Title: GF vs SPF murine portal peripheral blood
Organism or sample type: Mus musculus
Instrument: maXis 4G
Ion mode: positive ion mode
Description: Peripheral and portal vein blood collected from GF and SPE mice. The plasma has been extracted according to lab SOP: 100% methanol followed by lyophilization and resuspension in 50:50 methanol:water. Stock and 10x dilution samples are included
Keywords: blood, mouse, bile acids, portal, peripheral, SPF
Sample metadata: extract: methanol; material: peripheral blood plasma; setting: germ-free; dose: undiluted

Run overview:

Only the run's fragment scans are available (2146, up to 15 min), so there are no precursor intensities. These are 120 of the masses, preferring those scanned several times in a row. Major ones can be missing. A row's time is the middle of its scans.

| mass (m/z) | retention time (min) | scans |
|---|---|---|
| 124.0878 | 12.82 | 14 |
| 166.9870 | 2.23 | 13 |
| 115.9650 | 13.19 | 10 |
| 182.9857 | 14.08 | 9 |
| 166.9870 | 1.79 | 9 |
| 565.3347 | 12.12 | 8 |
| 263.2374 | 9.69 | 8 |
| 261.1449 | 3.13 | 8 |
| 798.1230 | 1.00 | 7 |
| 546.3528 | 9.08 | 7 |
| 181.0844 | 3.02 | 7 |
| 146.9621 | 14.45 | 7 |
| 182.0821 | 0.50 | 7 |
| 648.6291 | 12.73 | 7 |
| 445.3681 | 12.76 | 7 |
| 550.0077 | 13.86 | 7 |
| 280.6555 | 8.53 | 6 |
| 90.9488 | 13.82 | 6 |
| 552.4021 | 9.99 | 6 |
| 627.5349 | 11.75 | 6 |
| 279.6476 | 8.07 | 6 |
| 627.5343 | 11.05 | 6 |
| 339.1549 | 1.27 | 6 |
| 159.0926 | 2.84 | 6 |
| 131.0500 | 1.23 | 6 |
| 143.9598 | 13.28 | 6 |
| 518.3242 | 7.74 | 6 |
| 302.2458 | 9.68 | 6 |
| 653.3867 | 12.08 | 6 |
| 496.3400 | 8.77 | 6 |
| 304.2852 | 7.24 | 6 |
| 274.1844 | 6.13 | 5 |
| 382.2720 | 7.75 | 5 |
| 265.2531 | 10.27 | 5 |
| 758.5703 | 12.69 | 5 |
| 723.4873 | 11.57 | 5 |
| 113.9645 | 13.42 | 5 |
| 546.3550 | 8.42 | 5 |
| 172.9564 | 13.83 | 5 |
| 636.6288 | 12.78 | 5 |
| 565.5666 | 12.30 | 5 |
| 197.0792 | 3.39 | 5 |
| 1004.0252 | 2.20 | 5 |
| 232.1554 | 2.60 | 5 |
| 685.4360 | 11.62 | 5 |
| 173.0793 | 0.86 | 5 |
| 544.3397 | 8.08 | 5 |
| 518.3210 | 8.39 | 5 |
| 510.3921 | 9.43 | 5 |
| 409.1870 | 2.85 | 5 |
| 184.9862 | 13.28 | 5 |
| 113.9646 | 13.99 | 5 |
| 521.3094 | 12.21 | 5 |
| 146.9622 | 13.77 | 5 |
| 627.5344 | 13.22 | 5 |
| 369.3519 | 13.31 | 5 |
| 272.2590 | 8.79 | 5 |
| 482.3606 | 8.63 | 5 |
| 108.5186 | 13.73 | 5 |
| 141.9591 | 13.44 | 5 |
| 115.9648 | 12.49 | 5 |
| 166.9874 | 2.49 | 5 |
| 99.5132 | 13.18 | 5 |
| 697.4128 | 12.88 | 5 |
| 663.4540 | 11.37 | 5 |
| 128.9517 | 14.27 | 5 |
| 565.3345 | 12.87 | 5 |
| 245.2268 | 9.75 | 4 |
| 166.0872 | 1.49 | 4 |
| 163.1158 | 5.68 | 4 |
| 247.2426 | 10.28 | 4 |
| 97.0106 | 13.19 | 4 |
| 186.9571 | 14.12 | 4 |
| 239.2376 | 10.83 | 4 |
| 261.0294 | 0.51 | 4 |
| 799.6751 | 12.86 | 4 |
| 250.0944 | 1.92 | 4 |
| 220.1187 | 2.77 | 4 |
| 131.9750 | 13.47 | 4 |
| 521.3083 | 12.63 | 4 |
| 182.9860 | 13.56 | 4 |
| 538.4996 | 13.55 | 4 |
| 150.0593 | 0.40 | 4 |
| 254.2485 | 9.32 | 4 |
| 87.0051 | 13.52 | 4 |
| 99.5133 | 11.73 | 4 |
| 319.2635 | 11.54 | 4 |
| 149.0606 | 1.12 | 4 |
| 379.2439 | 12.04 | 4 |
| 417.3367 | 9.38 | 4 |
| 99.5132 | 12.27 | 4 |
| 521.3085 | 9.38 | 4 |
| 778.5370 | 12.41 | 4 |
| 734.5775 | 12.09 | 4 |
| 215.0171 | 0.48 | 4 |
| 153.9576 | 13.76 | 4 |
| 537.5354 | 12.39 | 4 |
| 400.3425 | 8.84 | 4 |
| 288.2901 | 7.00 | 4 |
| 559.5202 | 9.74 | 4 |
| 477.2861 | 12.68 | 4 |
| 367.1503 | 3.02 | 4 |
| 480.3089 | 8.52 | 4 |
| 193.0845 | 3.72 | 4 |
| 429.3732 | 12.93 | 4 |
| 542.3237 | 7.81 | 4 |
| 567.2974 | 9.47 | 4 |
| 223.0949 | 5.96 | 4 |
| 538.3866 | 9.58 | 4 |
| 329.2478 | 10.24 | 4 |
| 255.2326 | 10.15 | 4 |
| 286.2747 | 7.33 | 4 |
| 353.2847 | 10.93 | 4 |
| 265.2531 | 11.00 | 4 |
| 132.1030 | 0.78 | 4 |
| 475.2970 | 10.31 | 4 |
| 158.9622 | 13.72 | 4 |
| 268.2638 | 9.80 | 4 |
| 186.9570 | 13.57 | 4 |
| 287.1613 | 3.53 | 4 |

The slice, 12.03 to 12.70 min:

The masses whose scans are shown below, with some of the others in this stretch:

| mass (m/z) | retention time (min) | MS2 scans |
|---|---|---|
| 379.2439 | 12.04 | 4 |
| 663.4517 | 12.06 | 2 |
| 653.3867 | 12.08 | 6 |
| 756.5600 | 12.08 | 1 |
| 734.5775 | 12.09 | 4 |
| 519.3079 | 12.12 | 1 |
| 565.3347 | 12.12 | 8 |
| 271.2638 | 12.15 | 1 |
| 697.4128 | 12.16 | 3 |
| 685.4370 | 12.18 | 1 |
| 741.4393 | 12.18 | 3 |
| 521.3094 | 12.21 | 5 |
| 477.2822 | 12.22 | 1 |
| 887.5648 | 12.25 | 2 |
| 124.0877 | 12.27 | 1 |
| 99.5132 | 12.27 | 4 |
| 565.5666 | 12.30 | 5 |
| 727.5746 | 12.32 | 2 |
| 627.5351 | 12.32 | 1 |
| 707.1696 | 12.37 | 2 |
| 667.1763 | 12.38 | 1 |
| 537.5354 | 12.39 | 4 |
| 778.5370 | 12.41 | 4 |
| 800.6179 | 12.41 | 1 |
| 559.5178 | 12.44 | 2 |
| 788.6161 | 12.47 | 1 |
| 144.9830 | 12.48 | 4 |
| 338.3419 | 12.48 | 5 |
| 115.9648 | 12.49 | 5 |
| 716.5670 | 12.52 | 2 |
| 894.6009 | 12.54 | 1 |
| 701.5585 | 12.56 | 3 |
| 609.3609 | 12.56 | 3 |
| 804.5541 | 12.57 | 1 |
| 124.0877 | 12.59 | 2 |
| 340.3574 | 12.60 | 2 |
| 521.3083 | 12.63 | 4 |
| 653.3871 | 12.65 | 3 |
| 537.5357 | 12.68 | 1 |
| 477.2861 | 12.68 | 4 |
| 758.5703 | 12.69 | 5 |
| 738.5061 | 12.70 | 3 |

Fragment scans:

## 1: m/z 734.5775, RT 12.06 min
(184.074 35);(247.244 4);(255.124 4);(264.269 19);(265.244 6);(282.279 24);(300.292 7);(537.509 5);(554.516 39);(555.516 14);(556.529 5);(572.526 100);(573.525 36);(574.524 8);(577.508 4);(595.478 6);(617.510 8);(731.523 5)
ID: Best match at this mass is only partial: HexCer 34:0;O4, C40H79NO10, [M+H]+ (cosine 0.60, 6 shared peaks). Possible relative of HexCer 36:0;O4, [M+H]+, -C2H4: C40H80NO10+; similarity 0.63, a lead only. Tentative formulas, best first: C40H80NO10+ 0.40; C40H81NO8P+ 0.13. Losses from the precursor: C6H10O5 to 572.526, C6H12O6 to 554.516.

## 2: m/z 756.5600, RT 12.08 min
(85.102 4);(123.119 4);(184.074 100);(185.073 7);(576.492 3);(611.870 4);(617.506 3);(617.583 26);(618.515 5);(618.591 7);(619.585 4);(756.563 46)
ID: Ion C42H79NO8P+, likely [M+H]+ of C42H78NO8P; structure open. This scan alone may not settle the call. Confidence 0.72.
Peak assignments:
756.563 = precursor
618.515 = C38H68NO5+
184.074 = C5H15NO4P+
85.102 = C6H13+

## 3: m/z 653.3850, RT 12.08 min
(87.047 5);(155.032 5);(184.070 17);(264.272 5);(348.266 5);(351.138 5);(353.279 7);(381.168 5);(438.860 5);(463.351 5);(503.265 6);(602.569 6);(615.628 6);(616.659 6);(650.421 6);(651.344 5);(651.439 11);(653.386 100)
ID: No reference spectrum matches. No formula scored well.

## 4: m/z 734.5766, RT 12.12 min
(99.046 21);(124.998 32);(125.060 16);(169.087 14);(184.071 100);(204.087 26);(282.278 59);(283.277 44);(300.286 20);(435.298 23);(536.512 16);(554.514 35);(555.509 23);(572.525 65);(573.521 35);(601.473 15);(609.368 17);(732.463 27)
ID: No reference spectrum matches. No formula scored well. Losses from the precursor: C6H10O5 to 572.525, C6H12O6 to 554.514. Fragments with one fitting formula: 99.046 C5H7O2+.

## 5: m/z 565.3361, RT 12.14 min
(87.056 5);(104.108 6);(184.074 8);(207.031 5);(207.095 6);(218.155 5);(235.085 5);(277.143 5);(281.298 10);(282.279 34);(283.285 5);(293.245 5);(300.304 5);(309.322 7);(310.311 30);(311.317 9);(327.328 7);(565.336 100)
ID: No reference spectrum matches. No formula scored well. Fragments with one fitting formula: 104.108 C5H14NO+, 87.056 C3H7N2O+.

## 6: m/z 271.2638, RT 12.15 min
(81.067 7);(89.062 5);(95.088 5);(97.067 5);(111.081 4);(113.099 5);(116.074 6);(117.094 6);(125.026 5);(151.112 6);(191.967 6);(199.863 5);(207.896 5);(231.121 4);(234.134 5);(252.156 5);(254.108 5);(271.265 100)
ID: Composition C17H35O2+; not identified further. This scan alone may not settle the call.

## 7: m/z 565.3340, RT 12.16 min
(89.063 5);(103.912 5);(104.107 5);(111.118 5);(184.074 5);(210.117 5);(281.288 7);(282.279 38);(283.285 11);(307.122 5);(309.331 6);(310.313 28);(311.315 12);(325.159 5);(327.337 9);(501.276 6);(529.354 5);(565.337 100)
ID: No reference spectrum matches. No formula scored well. Fragments with one fitting formula: 111.118 C8H15+, 104.107 C5H14NO+.

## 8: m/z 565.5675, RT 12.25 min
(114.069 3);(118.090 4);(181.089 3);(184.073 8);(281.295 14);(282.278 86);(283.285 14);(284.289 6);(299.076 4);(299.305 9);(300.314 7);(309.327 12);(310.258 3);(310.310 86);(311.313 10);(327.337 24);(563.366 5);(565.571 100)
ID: Likely N-[2-(hexadecanoylamino)ethyl]octadecanamide, CCCCCCCCCCCCCCCCCC(=O)NCCNC(=O)CCCCCCCCCCCCCCC or a close isomer (C36H72N2O2, [M+H]+). Confidence 0.71.
Peak assignments:
565.571 = precursor
327.337 = C20H43N2O+
310.310 = C20H40NO+
309.327 = C20H41N2+
299.305 = C18H39N2O+
282.278 = C18H36NO+
281.295 = C18H37N2+

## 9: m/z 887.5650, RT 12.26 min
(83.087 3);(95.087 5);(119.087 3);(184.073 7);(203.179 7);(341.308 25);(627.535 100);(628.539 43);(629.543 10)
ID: Ion C47H84O13P+, likely [M+H]+ of C47H83O13P; structure open. Confidence 0.97. Likely class: Glycerophospholipids.
Peak assignments:
341.308 = C21H41O3+
203.179 = C15H23+
95.087 = C7H11+

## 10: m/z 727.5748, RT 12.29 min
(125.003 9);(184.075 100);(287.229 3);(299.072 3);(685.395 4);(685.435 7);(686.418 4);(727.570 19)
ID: sphingomyelin; SM 36:3;O2; C41H79N2O6P; [M+H]+. Sum composition; the individual chains are not resolved.
Peak assignments:
727.570 = precursor
184.075 = C5H15NO4P+

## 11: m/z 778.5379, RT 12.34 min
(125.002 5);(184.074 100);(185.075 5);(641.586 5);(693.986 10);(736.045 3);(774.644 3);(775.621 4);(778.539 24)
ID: Fragments are those of a phosphatidylcholine. Mass fits PC 36:6, C44H76NO8P, as [M+H]+. Only the total of carbons and double bonds is known.
Peak assignments:
778.539 = precursor
641.586 = C43H77O3+
184.074 = C5H15NO4P+
125.002 = C2H6O4P+

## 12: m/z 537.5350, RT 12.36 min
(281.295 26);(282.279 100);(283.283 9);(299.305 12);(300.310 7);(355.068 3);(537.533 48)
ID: [M+H]+ of C34H68N2O2; a weak lead is N-[2-(hexadecanoylamino)ethyl]hexadecanamide, CCCCCCCCCCCCCCCC(=O)NCCNC(=O)CCCCCCCCCCCCCCC or something close to it. Confidence 0.65.
Peak assignments:
537.533 = precursor
299.305 = C18H39N2O+
282.279 = C18H36NO+
281.295 = C18H37N2+

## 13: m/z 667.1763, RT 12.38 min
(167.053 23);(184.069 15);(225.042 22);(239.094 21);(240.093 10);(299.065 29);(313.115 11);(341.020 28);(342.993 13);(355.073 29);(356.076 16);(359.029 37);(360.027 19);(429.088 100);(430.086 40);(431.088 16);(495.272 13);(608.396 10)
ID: Likely siloxane background ion. Confidence 0.95.

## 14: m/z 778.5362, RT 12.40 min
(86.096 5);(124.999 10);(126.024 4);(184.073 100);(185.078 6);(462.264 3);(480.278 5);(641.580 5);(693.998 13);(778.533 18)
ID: Lipid: PC 36:6 (C44H76NO8P, [M+H]+).
Peak assignments:
480.278 = C22H43NO8P+
184.073 = C5H15NO4P+
124.999 = C2H6O4P+
86.096 = C5H12N+

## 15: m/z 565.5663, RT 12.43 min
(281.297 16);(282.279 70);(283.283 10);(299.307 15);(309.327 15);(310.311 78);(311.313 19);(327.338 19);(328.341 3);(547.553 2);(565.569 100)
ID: Likely N-[2-(hexadecanoylamino)ethyl]octadecanamide, CCCCCCCCCCCCCCCCCC(=O)NCCNC(=O)CCCCCCCCCCCCCCC or a close isomer (C36H72N2O2, [M+H]+). Confidence 0.73.
Peak assignments:
565.569 = precursor
327.338 = C20H43N2O+
310.311 = C20H40NO+
309.327 = C20H41N2+
299.307 = C18H39N2O+
282.279 = C18H36NO+
281.297 = C18H37N2+

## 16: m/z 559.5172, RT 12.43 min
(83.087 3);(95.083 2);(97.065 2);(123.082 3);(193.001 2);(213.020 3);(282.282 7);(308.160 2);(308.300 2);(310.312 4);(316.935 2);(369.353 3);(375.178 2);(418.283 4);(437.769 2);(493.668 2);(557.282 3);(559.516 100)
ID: Appears at about the same time as scan 12, and together they fit one molecule, C34H68N2O2, as [M+H]+ there and [M+Na]+ here. So this ion is probably C34H68N2NaO2+.

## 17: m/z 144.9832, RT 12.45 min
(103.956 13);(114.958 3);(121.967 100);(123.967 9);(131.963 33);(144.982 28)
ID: Likely inorganic or metal-containing ion. Confidence 0.80.

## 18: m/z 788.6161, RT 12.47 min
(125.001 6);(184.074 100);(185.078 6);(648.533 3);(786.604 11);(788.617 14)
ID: Fragments are those of a phosphatidylcholine. Mass fits PC 36:1, C44H86NO8P, as [M+H]+.
Peak assignments:
788.617 = precursor
184.074 = C5H15NO4P+
125.001 = C2H6O4P+

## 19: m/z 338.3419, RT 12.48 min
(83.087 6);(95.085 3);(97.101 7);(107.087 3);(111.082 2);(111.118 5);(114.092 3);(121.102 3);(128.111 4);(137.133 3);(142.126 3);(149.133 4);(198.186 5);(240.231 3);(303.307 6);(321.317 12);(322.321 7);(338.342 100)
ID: Ion C22H44NO+, likely [M+H]+ of C22H43NO; structure open. Confidence 0.93.
Peak assignments:
338.342 = precursor
321.317 = C22H41O+
303.307 = C22H39+
240.231 = C15H30NO+
198.186 = C12H24NO+
149.133 = C11H17+
137.133 = C10H17+
121.102 = C9H13+
114.092 = C6H12NO+
111.118 = C8H15+
111.082 = C7H11O+
107.087 = C8H11+
97.101 = C7H13+
95.085 = C7H11+
83.087 = C6H11+

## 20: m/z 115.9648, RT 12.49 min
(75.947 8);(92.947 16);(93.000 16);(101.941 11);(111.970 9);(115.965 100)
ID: Likely inorganic or metal-containing ion. This scan alone may not settle the call. Confidence 0.78.

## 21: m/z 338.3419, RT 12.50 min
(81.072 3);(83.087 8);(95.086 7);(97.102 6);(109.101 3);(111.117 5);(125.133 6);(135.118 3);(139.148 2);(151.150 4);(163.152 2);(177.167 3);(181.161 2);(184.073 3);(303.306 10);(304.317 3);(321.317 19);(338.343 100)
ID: Ion C22H44NO+, likely [M+H]+ of C22H43NO; structure open. Confidence 0.95. Likely class: Fatty Acyls.
Peak assignments:
338.343 = precursor
321.317 = C22H41O+
303.306 = C22H39+
181.161 = C12H21O+
151.150 = C11H19+
139.148 = C10H19+
135.118 = C10H15+
125.133 = C9H17+
111.117 = C8H15+
109.101 = C8H13+
97.102 = C7H13+
95.086 = C7H11+
83.087 = C6H11+
81.072 = C6H9+

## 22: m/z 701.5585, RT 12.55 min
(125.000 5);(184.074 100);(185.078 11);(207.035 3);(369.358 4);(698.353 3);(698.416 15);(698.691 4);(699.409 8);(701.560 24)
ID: Lipid: SM 34:2;O2 (C39H77N2O6P, [M+H]+).
Peak assignments:
701.560 = precursor
184.074 = C5H15NO4P+
125.000 = C2H6O4P+

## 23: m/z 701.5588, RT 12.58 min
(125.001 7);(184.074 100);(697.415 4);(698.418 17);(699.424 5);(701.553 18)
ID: Fragments are those of a sphingomyelin. Mass fits SM 34:2;O2, C39H77N2O6P, as [M+H]+.
Peak assignments:
184.074 = C5H15NO4P+
125.001 = C2H6O4P+

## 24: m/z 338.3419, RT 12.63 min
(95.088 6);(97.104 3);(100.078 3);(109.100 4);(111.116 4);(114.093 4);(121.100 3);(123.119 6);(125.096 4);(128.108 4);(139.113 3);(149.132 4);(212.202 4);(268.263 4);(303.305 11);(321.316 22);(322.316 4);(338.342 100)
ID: Ion C22H44NO+, likely [M+H]+ of C22H43NO; structure open. Confidence 0.94.
Peak assignments:
338.342 = precursor
321.316 = C22H41O+
303.305 = C22H39+
268.263 = C17H34NO+
212.202 = C13H26NO+
149.132 = C11H17+
139.113 = C9H15O+
128.108 = C7H14NO+
125.096 = C8H13O+
123.119 = C9H15+
114.093 = C6H12NO+
111.116 = C8H15+
100.078 = C5H10NO+

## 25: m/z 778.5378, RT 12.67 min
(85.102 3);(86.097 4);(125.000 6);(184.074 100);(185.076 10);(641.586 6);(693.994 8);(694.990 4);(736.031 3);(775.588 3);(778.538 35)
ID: phosphatidylcholine; PC 36:6; C44H76NO8P; [M+H]+. Sum composition; the individual chains are not resolved.
Peak assignments:
778.538 = precursor
641.586 = C43H77O3+
184.074 = C5H15NO4P+
125.000 = C2H6O4P+
86.097 = C5H12N+

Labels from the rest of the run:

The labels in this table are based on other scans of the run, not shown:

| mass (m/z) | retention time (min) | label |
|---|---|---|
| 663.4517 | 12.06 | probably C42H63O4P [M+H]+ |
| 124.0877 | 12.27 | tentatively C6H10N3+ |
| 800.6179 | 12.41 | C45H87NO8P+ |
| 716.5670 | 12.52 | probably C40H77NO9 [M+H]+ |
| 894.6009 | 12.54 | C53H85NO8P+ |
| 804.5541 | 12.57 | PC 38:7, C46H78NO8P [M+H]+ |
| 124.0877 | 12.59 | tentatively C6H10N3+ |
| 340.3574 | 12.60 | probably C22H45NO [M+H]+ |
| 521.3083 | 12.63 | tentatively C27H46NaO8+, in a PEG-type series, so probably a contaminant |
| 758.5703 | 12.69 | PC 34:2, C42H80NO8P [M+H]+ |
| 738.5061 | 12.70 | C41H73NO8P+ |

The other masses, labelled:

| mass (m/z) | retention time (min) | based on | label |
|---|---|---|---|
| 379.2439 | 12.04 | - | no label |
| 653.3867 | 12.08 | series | likely an ethoxylated polymer, one of a series with steps of C2H4O |
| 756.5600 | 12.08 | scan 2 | probably C42H78NO8P [M+H]+ |
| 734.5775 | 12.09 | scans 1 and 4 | no label |
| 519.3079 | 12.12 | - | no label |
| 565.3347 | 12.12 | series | likely an ethoxylated polymer, one of a series with steps of C2H4O |
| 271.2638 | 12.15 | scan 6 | probably C17H35O2+ |
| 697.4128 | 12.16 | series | likely an ethoxylated polymer, one of a series with steps of C2H4O |
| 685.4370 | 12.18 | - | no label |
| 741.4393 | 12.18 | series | likely an ethoxylated polymer, one of a series with steps of C2H4O |
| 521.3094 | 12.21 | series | likely an ethoxylated polymer, one of a series with steps of C2H4O |
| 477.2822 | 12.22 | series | likely an ethoxylated polymer, one of a series with steps of C2H4O |
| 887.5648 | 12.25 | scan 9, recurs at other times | probably C47H83O13P [M+H]+ (perhaps background, or a peak's tail) |
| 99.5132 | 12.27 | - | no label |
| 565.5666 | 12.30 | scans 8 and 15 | likely N-[2-(hexadecanoylamino)ethyl]octadecanamide or an isomer, C36H72N2O2 [M+H]+, usually a lab contaminant |
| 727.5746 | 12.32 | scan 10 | SM 36:3;O2, C41H79N2O6P [M+H]+ |
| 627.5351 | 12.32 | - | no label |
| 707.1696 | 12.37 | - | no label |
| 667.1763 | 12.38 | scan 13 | probably a siloxane background ion |
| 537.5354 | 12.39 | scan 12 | tentatively N-[2-(hexadecanoylamino)ethyl]hexadecanamide or an isomer, C34H68N2O2 [M+H]+, usually a lab contaminant |
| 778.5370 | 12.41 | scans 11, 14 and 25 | PC 36:6, C44H76NO8P [M+H]+ |
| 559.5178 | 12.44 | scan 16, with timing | probably [M+Na]+ of the molecule that gives 537.5354 (tentatively N-[2-(hexadecanoylamino)ethyl]hexadecanamide or an isomer), usually a lab contaminant |
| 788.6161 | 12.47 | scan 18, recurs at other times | PC 36:1, C44H86NO8P [M+H]+ (perhaps background, or a peak's tail) |
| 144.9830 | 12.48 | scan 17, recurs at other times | probably an inorganic or metal-containing ion (perhaps background, or a peak's tail) |
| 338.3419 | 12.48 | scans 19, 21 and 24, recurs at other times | probably C22H43NO [M+H]+ (perhaps background, or a peak's tail) |
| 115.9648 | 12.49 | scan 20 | probably an inorganic or metal-containing ion |
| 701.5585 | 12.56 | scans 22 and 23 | SM 34:2;O2, C39H77N2O6P [M+H]+ |
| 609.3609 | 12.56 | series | likely an ethoxylated polymer, one of a series with steps of C2H4O |
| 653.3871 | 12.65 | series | likely an ethoxylated polymer, one of a series with steps of C2H4O |
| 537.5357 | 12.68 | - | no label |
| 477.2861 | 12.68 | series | likely an ethoxylated polymer, one of a series with steps of C2H4O |

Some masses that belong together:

- At 12.39 min, 2 masses probably come from one molecule, tentatively N-[2-(hexadecanoylamino)ethyl]hexadecanamide or an isomer (C34H68N2O2), usually a lab contaminant: 537.5354 [M+H]+ and 559.5178 [M+Na]+.